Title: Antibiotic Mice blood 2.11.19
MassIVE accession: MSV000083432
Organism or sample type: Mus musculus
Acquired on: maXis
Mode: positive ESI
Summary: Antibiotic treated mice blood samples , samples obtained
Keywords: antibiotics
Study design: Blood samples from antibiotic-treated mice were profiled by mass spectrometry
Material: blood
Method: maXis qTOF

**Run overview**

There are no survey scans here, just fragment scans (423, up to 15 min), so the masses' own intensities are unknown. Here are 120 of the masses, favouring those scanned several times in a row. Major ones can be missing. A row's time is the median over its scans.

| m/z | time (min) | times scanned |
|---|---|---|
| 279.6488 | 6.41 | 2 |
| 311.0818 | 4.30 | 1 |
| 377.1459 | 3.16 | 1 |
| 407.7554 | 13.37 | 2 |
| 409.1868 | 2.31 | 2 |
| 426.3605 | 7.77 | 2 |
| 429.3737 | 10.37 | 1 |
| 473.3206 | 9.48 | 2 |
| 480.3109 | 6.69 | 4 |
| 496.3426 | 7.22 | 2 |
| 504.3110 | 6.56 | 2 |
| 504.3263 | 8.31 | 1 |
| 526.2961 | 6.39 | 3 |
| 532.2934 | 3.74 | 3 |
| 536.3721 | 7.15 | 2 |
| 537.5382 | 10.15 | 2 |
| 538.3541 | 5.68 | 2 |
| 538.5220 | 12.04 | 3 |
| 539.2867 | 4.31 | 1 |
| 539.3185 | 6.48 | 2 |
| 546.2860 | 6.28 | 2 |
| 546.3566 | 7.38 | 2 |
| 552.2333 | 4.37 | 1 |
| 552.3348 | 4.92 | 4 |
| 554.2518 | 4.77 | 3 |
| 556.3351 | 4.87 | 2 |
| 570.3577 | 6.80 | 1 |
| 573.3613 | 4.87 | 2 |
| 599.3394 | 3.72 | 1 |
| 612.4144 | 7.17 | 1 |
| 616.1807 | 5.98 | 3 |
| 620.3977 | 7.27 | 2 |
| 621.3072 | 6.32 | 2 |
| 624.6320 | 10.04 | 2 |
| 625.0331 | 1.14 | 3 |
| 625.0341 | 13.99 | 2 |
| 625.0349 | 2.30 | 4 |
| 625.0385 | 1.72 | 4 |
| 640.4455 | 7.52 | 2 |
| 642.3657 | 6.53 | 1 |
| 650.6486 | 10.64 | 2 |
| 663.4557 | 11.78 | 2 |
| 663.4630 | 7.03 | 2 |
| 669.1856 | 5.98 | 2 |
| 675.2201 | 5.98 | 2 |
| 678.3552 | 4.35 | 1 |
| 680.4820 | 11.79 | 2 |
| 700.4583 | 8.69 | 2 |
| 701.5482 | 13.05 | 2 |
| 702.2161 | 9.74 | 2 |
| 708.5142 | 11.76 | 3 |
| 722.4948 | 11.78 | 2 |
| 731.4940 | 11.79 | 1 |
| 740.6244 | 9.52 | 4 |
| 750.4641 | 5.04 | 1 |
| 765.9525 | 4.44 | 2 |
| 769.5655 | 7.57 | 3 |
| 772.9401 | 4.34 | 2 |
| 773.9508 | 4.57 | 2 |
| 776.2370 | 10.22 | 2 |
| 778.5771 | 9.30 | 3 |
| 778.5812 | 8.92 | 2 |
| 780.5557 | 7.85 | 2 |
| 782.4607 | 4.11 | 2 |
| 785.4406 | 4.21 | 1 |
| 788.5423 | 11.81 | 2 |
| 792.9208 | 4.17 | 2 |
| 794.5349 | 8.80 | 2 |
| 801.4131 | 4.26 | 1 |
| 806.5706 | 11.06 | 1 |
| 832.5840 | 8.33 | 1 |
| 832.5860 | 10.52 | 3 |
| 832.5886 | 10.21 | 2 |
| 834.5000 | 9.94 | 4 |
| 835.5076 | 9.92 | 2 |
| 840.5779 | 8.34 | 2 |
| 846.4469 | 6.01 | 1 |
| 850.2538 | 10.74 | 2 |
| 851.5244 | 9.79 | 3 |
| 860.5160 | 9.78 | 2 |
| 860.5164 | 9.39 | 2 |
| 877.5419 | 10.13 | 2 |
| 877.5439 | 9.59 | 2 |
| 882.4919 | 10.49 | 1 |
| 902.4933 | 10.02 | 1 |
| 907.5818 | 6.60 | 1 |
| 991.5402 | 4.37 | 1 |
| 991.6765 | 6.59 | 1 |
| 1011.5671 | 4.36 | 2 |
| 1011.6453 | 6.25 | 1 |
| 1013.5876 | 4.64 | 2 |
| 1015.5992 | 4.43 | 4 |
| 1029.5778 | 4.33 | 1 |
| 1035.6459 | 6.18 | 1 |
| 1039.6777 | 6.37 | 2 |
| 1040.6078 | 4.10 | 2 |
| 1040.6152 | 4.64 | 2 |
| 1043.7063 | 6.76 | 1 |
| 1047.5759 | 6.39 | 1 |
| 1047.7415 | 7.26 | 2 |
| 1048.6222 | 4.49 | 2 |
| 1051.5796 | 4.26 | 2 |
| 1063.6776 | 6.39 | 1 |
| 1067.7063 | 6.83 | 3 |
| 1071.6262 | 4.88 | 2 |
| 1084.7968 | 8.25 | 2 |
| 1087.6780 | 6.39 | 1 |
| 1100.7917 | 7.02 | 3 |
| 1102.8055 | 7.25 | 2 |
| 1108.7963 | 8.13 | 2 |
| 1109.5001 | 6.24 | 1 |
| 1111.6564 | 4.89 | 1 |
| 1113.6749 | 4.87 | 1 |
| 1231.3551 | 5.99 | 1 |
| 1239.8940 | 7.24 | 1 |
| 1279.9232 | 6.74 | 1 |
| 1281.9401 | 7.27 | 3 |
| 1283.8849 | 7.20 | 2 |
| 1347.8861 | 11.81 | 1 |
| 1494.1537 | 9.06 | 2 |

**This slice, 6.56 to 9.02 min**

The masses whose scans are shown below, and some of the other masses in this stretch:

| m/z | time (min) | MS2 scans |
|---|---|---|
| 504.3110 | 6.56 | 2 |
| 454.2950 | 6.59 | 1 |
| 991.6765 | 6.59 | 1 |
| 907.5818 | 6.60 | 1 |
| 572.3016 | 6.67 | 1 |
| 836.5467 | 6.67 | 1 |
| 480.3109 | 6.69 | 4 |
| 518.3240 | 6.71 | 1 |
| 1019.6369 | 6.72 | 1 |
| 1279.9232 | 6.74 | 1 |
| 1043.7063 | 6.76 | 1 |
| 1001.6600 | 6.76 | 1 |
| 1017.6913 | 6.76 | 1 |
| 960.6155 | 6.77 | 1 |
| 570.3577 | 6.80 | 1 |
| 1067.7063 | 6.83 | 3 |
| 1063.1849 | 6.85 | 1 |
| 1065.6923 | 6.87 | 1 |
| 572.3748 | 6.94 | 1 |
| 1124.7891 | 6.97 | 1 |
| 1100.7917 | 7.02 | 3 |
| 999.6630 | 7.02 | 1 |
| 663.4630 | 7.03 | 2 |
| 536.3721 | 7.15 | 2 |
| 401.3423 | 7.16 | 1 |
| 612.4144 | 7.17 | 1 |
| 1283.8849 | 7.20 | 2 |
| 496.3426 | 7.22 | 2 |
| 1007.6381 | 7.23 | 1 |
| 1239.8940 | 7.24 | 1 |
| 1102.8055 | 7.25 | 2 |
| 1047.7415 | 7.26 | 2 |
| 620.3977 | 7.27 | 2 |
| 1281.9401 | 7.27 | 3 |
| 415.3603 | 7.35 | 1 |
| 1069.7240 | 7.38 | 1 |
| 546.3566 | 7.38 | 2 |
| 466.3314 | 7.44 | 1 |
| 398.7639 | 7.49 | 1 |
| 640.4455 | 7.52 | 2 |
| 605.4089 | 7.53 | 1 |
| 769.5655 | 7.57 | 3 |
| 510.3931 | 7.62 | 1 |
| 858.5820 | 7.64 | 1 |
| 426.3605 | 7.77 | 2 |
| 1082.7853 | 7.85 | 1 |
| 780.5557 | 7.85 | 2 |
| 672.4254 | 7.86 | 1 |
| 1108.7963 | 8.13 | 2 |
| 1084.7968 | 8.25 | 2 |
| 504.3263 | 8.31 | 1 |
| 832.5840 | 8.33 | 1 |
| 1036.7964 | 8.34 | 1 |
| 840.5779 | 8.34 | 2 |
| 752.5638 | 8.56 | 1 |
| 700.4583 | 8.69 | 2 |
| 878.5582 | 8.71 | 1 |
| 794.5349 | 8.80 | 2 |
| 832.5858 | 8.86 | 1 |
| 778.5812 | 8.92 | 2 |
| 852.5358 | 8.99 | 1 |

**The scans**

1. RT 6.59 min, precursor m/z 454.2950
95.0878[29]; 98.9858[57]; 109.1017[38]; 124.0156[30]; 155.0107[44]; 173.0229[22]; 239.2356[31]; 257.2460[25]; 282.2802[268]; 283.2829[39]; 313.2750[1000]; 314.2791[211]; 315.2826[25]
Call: Lipid: LPE 16:0 (C21H44NO7P, [M+H]+). The spectrum gives chain length, not branching or attachment site.
Peak assignments:
  313.2750 C19H37O3+
  282.2802 C18H36NO+
  155.0107 C3H8O5P+

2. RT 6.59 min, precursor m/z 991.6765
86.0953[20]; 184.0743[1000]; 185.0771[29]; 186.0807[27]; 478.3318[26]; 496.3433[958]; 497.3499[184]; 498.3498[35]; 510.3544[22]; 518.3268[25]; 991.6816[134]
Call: Composition C48H101N2O14P2+; not identified further. Likely class: Glycerophospholipids.

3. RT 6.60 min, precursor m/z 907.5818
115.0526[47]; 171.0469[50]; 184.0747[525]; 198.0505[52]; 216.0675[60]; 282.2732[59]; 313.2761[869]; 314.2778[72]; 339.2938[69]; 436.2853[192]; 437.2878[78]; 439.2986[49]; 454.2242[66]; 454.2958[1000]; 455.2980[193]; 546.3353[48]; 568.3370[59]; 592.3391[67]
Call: Comes out with scan 1, and the two masses fit one molecule, C21H44NO7P, as [M+H]+ there and [2M+H]+ here. So this ion is probably C42H89N2O14P2+.
Peak assignments:
  592.3391 C25H56NO10P2+
  546.3353 C24H54NO8P2+

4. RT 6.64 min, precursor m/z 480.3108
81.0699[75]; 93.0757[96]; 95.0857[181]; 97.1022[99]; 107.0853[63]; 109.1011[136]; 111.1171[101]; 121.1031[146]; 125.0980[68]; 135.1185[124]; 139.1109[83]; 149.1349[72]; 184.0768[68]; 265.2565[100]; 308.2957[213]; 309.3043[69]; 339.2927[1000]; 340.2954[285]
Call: Composition C23H47NO7P+; not identified further.

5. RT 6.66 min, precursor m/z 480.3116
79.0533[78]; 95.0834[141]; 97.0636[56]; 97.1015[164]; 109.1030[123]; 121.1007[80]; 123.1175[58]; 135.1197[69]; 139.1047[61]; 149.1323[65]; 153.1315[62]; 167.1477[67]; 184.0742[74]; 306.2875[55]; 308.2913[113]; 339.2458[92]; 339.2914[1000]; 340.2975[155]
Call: Composition C23H47NO7P+; not identified further. Likely class: Glycerophospholipids.
Peak assignments:
  339.2914 C21H39O3+
  149.1323 C11H17+
  123.1175 C9H15+
  121.1007 C9H13+
  97.1015 C7H13+
  97.0636 C6H9O+
  79.0533 C6H7+

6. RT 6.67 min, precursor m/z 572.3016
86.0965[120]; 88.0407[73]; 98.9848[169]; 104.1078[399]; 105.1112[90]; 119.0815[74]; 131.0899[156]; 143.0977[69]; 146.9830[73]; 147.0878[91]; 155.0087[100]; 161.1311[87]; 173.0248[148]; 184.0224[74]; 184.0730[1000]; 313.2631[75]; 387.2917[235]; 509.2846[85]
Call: Tentative composition C28H47NO9P+.
Peak assignments:
  387.2917 C25H39O3+
  146.9830 C4H4O4P+
  104.1078 C5H14NO+
  98.9848 H4O4P+
  88.0407 C3H6NO2+
  86.0965 C5H12N+

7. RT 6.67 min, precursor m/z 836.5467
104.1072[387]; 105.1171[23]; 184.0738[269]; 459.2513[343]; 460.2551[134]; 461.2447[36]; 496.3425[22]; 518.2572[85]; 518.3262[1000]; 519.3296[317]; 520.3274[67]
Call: Tentative composition C46H79NO10P+.
Peak assignments:
  518.3262 C26H49NO7P+
  104.1072 C5H14NO+

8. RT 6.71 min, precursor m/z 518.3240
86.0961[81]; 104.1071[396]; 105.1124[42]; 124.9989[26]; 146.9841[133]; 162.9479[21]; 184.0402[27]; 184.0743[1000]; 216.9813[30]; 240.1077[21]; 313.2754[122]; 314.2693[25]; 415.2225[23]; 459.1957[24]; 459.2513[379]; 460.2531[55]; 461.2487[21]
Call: Composition C24H50NNaO7P+; not identified further. Likely class: Glycerophospholipids.
Peak assignments:
  459.2513 C21H41NaO7P+ (loss of C3H9N)
  313.2754 C19H37O3+
  146.9841 C4H4O4P+
  104.1071 C5H14NO+
  86.0961 C5H12N+

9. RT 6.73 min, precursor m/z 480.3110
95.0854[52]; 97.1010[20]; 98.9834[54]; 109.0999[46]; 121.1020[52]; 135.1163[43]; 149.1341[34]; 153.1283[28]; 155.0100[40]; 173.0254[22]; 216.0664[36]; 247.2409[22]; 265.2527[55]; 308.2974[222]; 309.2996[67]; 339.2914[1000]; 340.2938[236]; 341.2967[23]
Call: Lipid: LPE 18:1 (C23H46NO7P, [M+H]+).
Peak assignments:
  339.2914 C21H39O3+
  308.2974 C20H38NO+
  265.2527 C18H33O+
  155.0100 C3H8O5P+
  135.1163 C10H15+
  121.1020 C9H13+
  109.0999 C8H13+
  98.9834 H4O4P+
  95.0854 C7H11+

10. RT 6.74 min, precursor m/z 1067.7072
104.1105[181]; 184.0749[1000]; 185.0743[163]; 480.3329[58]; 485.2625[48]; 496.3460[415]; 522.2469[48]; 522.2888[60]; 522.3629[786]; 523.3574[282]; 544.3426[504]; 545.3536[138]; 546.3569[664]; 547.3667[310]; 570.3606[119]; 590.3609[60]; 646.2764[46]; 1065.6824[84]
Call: Tentative composition C52H104N2NaO14P2+. What was isolated is the M+2 isotope of that ion.

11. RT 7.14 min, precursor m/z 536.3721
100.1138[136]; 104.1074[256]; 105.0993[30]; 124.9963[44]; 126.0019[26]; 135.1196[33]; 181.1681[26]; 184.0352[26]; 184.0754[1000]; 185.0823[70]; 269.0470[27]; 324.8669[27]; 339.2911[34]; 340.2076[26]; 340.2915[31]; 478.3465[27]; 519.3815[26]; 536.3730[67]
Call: lysophosphatidylcholine; LPC 19:1; C27H54NO7P; [M+H]+.
Peak assignments:
  536.3730 precursor
  185.0823 C9H13O4+
  104.1074 C5H14NO+

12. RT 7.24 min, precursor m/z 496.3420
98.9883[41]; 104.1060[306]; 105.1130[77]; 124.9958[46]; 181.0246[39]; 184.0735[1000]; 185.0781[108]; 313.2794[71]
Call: LPC 16:0, C24H50NO7P, [M+H]+; lysophosphatidylcholine by its class-specific fragments.
Peak assignments:
  104.1060 C5H14NO+

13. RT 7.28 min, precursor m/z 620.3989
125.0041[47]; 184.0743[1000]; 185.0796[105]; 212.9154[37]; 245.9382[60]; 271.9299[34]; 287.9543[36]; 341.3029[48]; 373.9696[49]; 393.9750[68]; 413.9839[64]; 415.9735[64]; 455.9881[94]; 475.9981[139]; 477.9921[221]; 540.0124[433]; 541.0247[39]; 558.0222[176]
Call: Tentative composition C31H59NO9P+.

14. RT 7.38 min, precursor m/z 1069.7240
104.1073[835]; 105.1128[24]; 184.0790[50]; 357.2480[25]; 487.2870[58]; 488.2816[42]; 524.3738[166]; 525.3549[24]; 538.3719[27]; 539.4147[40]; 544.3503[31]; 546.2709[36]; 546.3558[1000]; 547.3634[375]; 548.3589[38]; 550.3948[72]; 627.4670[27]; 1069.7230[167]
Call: Composition C52H108N2NaO14P2+; not identified further. Some main peaks are unassigned, so the spectrum may be mixed.

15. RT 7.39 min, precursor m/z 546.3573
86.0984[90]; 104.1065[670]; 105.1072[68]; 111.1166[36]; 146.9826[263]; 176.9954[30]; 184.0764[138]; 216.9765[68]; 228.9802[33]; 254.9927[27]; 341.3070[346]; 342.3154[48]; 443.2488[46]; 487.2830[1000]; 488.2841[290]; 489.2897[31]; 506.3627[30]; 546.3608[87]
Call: Tentative: LPC 18:0 (C26H54NO7P, [M+Na]+). (lysophosphatidylcholine).
Peak assignments:
  487.2830 C23H45NaO7P+ (loss of C3H9N)
  341.3070 C21H41O3+
  146.9826 C2H5NaO4P+
  104.1065 C5H14NO+

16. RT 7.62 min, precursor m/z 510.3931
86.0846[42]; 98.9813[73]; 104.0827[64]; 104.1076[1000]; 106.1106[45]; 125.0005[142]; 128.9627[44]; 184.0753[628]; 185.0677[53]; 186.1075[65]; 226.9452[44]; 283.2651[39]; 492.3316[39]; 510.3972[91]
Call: Likely the lipid LPC O-18:0 (C26H56NO6P, [M+H]+).
Peak assignments:
  510.3972 precursor
  125.0005 C2H6O4P+
  104.1076 C5H14NO+

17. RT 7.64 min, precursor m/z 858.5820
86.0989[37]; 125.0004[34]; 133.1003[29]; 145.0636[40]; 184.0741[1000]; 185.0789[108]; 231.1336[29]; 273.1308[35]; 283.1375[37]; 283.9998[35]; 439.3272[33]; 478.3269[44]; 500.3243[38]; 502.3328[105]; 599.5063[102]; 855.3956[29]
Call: C46H85NO11P+; most likely C46H84NO11P as [M+H]+. No structure assigned. Likely class: Glycerophospholipids.
Candidates for C46H84NO11P [M+H]+, with the chance of each:
  CCC=CCC(C=CC1C2CC(OO2)C1CC=CCCCC(=O)OC(COCCCCCCCCCCCCCCCCCC)COP(=O)([O-])OCC[N+](C)(C)C)OO 5%
  CCCCCCCCCCCCCCCCCC(=O)OCC(COP(=O)([O-])OCC[N+](C)(C)C)OC(=O)CCCC=CCC1C(O)CC(=O)C1C=CC(O)CCCCC 4%
  none of these 91%
Peak assignments:
  599.5063 C39H67O4+
  502.3328 C26H49NO6P+
  478.3269 C24H49NO6P+
  145.0636 C10H9O+

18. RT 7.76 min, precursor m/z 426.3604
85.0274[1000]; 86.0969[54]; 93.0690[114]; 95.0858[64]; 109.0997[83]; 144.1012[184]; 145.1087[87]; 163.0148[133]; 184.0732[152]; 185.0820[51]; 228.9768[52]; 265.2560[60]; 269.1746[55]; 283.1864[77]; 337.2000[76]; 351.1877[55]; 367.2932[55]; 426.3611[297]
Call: Composition C25H48NO4+; not identified further. Likely class: Fatty Acyls.
Peak assignments:
  426.3611 precursor
  269.1746 C15H25O4+
  185.0820 C9H13O4+
  144.1012 C7H14NO2+
  95.0858 C7H11+
  93.0690 C7H9+
  86.0969 C5H12N+
  85.0274 C4H5O2+

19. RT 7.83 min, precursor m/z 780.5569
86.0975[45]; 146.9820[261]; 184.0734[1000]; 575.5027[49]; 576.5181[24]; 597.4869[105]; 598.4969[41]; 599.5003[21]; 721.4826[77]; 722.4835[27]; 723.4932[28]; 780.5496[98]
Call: Tentative composition C42H80NNaO8P+. Likely class: Glycerophospholipids.
Peak assignments:
  780.5496 precursor
  721.4826 C39H71NaO8P+ (loss of C3H9N)
  146.9820 C2H5NaO4P+
  86.0975 C5H12N+

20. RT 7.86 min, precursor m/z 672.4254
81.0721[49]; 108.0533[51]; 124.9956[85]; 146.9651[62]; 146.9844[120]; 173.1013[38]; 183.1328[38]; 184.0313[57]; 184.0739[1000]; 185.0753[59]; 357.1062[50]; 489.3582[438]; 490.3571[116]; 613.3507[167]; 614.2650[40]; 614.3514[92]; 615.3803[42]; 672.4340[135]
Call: Tentative composition C33H64NNaO9P+.
Peak assignments:
  613.3507 C30H55NaO9P+ (loss of C3H9N)
  146.9844 C4H4O4P+

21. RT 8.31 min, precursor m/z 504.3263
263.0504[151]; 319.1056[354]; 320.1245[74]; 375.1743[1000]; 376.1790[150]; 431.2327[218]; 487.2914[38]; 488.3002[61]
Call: [M+NH4]+ of C29H43O4P; best candidate, uncertain: CC(C)(C)c1cc2c(c(C(C)(C)C)c1)OP(=O)(O)Oc1c(cc(C(C)(C)C)cc1C(C)(C)C)C2.
Candidates for C29H43O4P [M+NH4]+, with the chance of each:
  CC(C)(C)c1cc2c(c(C(C)(C)C)c1)OP(=O)(O)Oc1c(cc(C(C)(C)C)cc1C(C)(C)C)C2 62%
  none of these 38%
Peak assignments:
  431.2327 C25H36O4P+ (loss of C4H11N)
  375.1743 C21H28O4P+

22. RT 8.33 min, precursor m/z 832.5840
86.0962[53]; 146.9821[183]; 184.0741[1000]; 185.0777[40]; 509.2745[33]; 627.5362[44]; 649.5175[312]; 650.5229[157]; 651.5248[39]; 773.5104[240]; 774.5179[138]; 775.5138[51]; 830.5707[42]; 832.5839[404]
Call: Tentative composition C46H84NNaO8P+. Likely class: Glycerophospholipids.
Peak assignments:
  832.5839 precursor
  773.5104 C43H75NaO8P+ (loss of C3H9N)
  146.9821 C2H5NaO4P+
  86.0962 C5H12N+

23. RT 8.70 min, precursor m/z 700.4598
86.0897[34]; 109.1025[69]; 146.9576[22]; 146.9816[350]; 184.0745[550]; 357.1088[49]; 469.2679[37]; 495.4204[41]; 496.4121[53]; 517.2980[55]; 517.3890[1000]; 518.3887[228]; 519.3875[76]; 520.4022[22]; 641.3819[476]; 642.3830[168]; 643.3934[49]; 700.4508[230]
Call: C35H68NNaO9P+; most likely C35H68NO9P as [M+Na]+. No structure assigned. Likely class: Glycerophospholipids.
Peak assignments:
  700.4508 precursor
  643.3934 C32H61NaO9P+ (loss of C3H7N)
  641.3819 C32H59NaO9P+ (loss of C3H9N)
  146.9816 C2H5NaO4P+
  109.1025 C8H13+

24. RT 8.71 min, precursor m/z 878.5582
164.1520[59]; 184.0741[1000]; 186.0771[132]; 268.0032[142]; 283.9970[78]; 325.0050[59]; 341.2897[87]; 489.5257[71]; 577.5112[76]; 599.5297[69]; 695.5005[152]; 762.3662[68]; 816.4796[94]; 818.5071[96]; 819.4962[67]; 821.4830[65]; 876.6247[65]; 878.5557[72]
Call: Tentatively CCC=CCC=CCC=CCC=CCCCCCCC(=O)OCC(COP(=O)([O-])OCC[N+](C)(C)C)OC(=O)CCCC=CCC1C(O)CC(O)OC1C=CC(O)CCCCC or a related isomer (C48H82NO12P, [M+H-H2O]+).
Peak assignments:
  878.5557 precursor
  816.4796 C45H71NO10P+
  283.9970 C10H7NO7P+

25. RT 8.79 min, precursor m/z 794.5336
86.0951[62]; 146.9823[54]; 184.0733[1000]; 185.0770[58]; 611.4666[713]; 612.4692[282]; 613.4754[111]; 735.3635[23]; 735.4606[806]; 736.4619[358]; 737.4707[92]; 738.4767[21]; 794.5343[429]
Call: Tentative composition C42H78NNaO9P+. Likely class: Glycerophospholipids. This scan alone may not settle the call.
Peak assignments:
  794.5343 precursor
  737.4707 C39H71NaO9P+ (loss of C3H7N)
  735.4606 C39H69NaO9P+ (loss of C3H9N)
  146.9823 C2H5NaO4P+

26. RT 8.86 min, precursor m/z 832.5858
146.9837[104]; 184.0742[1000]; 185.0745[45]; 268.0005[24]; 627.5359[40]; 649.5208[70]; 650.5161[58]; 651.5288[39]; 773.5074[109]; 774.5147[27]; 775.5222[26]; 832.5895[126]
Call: Tentative composition C46H84NNaO8P+. Likely class: Glycerophospholipids.
Peak assignments:
  832.5895 precursor
  773.5074 C43H75NaO8P+ (loss of C3H9N)
  146.9837 C4H4O4P+

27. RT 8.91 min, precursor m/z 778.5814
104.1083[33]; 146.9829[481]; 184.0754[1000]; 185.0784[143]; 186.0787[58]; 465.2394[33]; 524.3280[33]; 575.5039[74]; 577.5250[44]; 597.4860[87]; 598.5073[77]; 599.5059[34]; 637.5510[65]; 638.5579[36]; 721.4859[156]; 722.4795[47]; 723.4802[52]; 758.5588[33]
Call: C45H81NO7P+; most likely C45H80NO7P as [M+H]+. No structure assigned.
Peak assignments:
  575.5039 C37H67O4+
  146.9829 C4H4O4P+

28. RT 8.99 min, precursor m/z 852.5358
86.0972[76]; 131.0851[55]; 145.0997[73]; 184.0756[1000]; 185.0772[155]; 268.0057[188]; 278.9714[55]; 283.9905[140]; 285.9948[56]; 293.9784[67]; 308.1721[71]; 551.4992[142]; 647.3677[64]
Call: Tentative composition C46H79NO11P+. This scan alone may not settle the call.
Peak assignments:
  647.3677 C36H56O8P+
  308.1721 C13H26NO7+
  285.9948 C6H9NO10P+
  268.0057 C3H11NO11P+
  131.0851 C10H11+
  86.0972 C5H12N+

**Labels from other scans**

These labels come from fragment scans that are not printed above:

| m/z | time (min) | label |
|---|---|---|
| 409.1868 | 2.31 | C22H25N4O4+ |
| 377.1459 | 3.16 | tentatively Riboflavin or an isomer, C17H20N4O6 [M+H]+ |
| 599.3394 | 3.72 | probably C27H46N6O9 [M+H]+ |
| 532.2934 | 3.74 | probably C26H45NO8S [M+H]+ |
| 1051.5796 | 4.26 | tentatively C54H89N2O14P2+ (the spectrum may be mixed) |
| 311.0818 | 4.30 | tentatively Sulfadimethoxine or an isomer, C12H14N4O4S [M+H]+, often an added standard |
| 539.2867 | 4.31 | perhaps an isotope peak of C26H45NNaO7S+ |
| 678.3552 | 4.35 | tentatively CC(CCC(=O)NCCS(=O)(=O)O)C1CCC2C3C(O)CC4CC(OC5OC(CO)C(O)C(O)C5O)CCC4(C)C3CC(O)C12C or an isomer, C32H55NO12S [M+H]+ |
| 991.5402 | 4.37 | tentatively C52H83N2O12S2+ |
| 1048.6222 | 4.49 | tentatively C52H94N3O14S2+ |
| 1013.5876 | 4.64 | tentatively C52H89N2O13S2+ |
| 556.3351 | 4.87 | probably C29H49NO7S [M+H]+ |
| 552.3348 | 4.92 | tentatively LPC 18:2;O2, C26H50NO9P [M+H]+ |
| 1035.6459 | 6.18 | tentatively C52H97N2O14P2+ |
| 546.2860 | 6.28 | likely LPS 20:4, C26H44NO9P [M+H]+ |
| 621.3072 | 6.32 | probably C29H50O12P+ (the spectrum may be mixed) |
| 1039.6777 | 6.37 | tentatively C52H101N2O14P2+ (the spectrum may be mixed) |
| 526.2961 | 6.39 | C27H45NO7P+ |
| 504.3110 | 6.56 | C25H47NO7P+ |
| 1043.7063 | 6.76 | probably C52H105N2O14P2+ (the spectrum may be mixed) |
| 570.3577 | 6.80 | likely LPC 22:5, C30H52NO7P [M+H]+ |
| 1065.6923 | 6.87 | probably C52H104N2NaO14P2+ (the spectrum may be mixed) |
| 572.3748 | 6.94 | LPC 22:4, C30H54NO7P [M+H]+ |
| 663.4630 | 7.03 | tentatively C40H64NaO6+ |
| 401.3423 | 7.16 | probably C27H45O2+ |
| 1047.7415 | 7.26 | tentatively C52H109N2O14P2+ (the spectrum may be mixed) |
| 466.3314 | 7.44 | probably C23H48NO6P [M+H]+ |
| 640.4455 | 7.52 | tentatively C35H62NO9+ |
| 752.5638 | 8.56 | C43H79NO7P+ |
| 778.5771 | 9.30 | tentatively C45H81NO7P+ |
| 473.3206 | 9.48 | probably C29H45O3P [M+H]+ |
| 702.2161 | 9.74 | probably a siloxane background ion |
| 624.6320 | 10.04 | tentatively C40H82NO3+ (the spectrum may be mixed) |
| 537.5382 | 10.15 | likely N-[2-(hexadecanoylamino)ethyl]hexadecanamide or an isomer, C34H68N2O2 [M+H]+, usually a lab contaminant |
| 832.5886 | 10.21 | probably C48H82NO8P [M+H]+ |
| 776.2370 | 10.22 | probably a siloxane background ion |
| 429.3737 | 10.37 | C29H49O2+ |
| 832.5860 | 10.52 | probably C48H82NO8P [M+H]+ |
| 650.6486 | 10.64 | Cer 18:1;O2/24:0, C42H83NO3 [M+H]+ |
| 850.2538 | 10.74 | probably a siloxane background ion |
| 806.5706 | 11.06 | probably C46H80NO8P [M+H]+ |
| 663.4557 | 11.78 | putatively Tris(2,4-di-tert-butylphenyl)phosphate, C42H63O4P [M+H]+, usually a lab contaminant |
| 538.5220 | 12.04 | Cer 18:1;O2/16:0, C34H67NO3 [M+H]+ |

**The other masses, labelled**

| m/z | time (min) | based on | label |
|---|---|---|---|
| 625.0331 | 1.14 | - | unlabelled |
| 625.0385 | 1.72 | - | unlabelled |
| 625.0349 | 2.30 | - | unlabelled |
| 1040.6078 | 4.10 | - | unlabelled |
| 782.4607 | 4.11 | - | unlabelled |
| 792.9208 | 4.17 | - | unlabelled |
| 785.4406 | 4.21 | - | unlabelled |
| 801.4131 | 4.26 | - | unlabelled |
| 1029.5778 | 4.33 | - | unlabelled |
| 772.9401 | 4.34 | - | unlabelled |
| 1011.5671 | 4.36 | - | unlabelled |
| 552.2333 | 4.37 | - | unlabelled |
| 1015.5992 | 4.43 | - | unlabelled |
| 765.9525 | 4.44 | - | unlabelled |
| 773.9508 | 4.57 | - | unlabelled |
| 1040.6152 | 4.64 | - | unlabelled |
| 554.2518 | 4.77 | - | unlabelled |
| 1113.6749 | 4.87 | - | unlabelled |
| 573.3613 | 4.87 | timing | probably [M+NH4]+ of the molecule that gives 556.3351 (C29H49NO7S) |
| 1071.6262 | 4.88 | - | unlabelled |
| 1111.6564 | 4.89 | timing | probably [2M+H]+ of the molecule that gives 556.3351 (C29H49NO7S) |
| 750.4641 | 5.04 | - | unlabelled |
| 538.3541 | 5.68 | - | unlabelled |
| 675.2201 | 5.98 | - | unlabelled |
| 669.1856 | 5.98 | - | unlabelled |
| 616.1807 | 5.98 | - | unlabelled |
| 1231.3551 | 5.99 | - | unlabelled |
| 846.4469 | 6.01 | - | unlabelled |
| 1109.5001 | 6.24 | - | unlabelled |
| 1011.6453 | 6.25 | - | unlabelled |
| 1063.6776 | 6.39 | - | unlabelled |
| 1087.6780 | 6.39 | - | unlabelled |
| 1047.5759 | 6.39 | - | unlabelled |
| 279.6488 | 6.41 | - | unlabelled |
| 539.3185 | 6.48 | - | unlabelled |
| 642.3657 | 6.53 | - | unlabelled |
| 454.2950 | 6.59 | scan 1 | LPE 16:0, C21H44NO7P [M+H]+ |
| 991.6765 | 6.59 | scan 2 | C48H101N2O14P2+ |
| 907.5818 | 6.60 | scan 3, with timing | probably [2M+H]+ of the molecule that gives 454.2950 (LPE 16:0) |
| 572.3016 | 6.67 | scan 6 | tentatively C28H47NO9P+ |
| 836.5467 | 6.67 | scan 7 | tentatively C46H79NO10P+ |
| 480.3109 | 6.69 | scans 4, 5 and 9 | LPE 18:1, C23H46NO7P [M+H]+ |
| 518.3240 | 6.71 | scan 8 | C24H50NNaO7P+ |
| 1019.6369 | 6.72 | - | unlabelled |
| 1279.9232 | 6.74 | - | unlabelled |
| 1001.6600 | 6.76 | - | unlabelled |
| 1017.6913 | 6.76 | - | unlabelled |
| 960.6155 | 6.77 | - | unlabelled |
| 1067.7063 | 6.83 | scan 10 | perhaps an isotope peak of C52H104N2NaO14P2+ |
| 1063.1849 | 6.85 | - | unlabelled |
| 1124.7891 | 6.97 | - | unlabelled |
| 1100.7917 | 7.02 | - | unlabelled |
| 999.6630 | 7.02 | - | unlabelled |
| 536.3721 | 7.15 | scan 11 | LPC 19:1, C27H54NO7P [M+H]+ |
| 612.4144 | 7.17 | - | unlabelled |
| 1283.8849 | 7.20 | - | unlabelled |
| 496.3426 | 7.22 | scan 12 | LPC 16:0, C24H50NO7P [M+H]+ |
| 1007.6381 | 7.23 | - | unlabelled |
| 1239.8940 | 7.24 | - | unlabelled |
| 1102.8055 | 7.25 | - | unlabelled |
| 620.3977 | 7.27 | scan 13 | tentatively C31H59NO9P+ |
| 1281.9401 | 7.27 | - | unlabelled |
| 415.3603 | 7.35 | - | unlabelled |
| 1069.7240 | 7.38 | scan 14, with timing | probably [2M+Na]+ of the molecule that gives 546.3566 (tentatively LPC 18:0 or an isomer) |
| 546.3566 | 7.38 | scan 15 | tentatively LPC 18:0 or an isomer, C26H54NO7P [M+Na]+ |
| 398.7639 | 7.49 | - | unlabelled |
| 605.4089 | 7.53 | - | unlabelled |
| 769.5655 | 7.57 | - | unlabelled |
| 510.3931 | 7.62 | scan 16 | likely LPC O-18:0, C26H56NO6P [M+H]+ |
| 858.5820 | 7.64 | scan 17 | probably C46H84NO11P [M+H]+ |
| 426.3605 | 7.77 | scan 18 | C25H48NO4+ |
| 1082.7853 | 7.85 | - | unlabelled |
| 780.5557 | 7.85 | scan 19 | tentatively C42H80NNaO8P+ |
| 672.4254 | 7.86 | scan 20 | tentatively C33H64NNaO9P+ |
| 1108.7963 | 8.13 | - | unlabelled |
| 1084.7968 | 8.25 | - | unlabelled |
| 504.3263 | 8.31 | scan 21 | tentatively CC(C)(C)c1cc2c(c(C(C)(C)C)c1)OP(=O)(O)Oc1c(cc(C(C)(C)C)cc1C(C)(C)C)C2, C29H43O4P [M+NH4]+, usually a lab contaminant |
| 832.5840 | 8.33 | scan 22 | tentatively C46H84NNaO8P+ |
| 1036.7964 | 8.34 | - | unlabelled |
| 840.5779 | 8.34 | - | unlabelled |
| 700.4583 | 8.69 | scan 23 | probably C35H68NO9P [M+Na]+ |
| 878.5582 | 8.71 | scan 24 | tentatively CCC=CCC=CCC=CCC=CCCCCCCC(=O)OCC(COP(=O)([O-])OCC[N+](C)(C)C)OC(=O)CCCC=CCC1C(O)CC(O)OC1C=CC(O)CCCCC or an isomer, C48H82NO12P [M+H-H2O]+ |
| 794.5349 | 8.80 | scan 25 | tentatively C42H78NNaO9P+ |
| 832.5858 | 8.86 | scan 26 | tentatively C46H84NNaO8P+ |
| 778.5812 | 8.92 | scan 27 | probably C45H80NO7P [M+H]+ |
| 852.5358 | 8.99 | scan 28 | tentatively C46H79NO11P+ |
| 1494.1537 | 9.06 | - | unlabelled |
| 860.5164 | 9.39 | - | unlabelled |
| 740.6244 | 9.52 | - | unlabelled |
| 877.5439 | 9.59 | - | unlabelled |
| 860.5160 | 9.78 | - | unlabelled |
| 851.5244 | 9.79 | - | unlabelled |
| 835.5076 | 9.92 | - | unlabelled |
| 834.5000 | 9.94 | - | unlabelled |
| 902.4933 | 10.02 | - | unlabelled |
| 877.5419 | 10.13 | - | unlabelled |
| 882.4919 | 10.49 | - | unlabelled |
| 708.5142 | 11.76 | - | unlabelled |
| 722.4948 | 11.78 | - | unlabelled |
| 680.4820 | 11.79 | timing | probably [M+NH4]+ of the molecule that gives 663.4557 (putatively Tris(2,4-di-tert-butylphenyl)phosphate), usually a lab contaminant |
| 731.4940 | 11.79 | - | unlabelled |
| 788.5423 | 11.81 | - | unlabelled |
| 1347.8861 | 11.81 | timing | probably [2M+Na]+ of the molecule that gives 663.4557 (putatively Tris(2,4-di-tert-butylphenyl)phosphate), usually a lab contaminant |
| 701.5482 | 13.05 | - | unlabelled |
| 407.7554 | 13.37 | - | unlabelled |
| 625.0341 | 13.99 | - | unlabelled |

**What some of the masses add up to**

- At 4.87 min, 3 masses probably come from one molecule, C29H49NO7S: 556.3351 [M+H]+, 573.3613 [M+NH4]+ and 1111.6564 [2M+H]+.
- At 6.59 min, 2 masses probably come from one molecule, LPE 16:0 (C21H44NO7P): 454.2950 [M+H]+ and 907.5818 [2M+H]+.
- At 7.38 min, 2 masses probably come from one molecule, tentatively LPC 18:0 or an isomer (C26H54NO7P): 546.3566 [M+Na]+ and 1069.7240 [2M+Na]+.
- At 11.78 min, 3 masses probably come from one molecule, putatively Tris(2,4-di-tert-butylphenyl)phosphate (C42H63O4P), usually a lab contaminant: 663.4557 [M+H]+, 680.4820 [M+NH4]+ and 1347.8861 [2M+Na]+.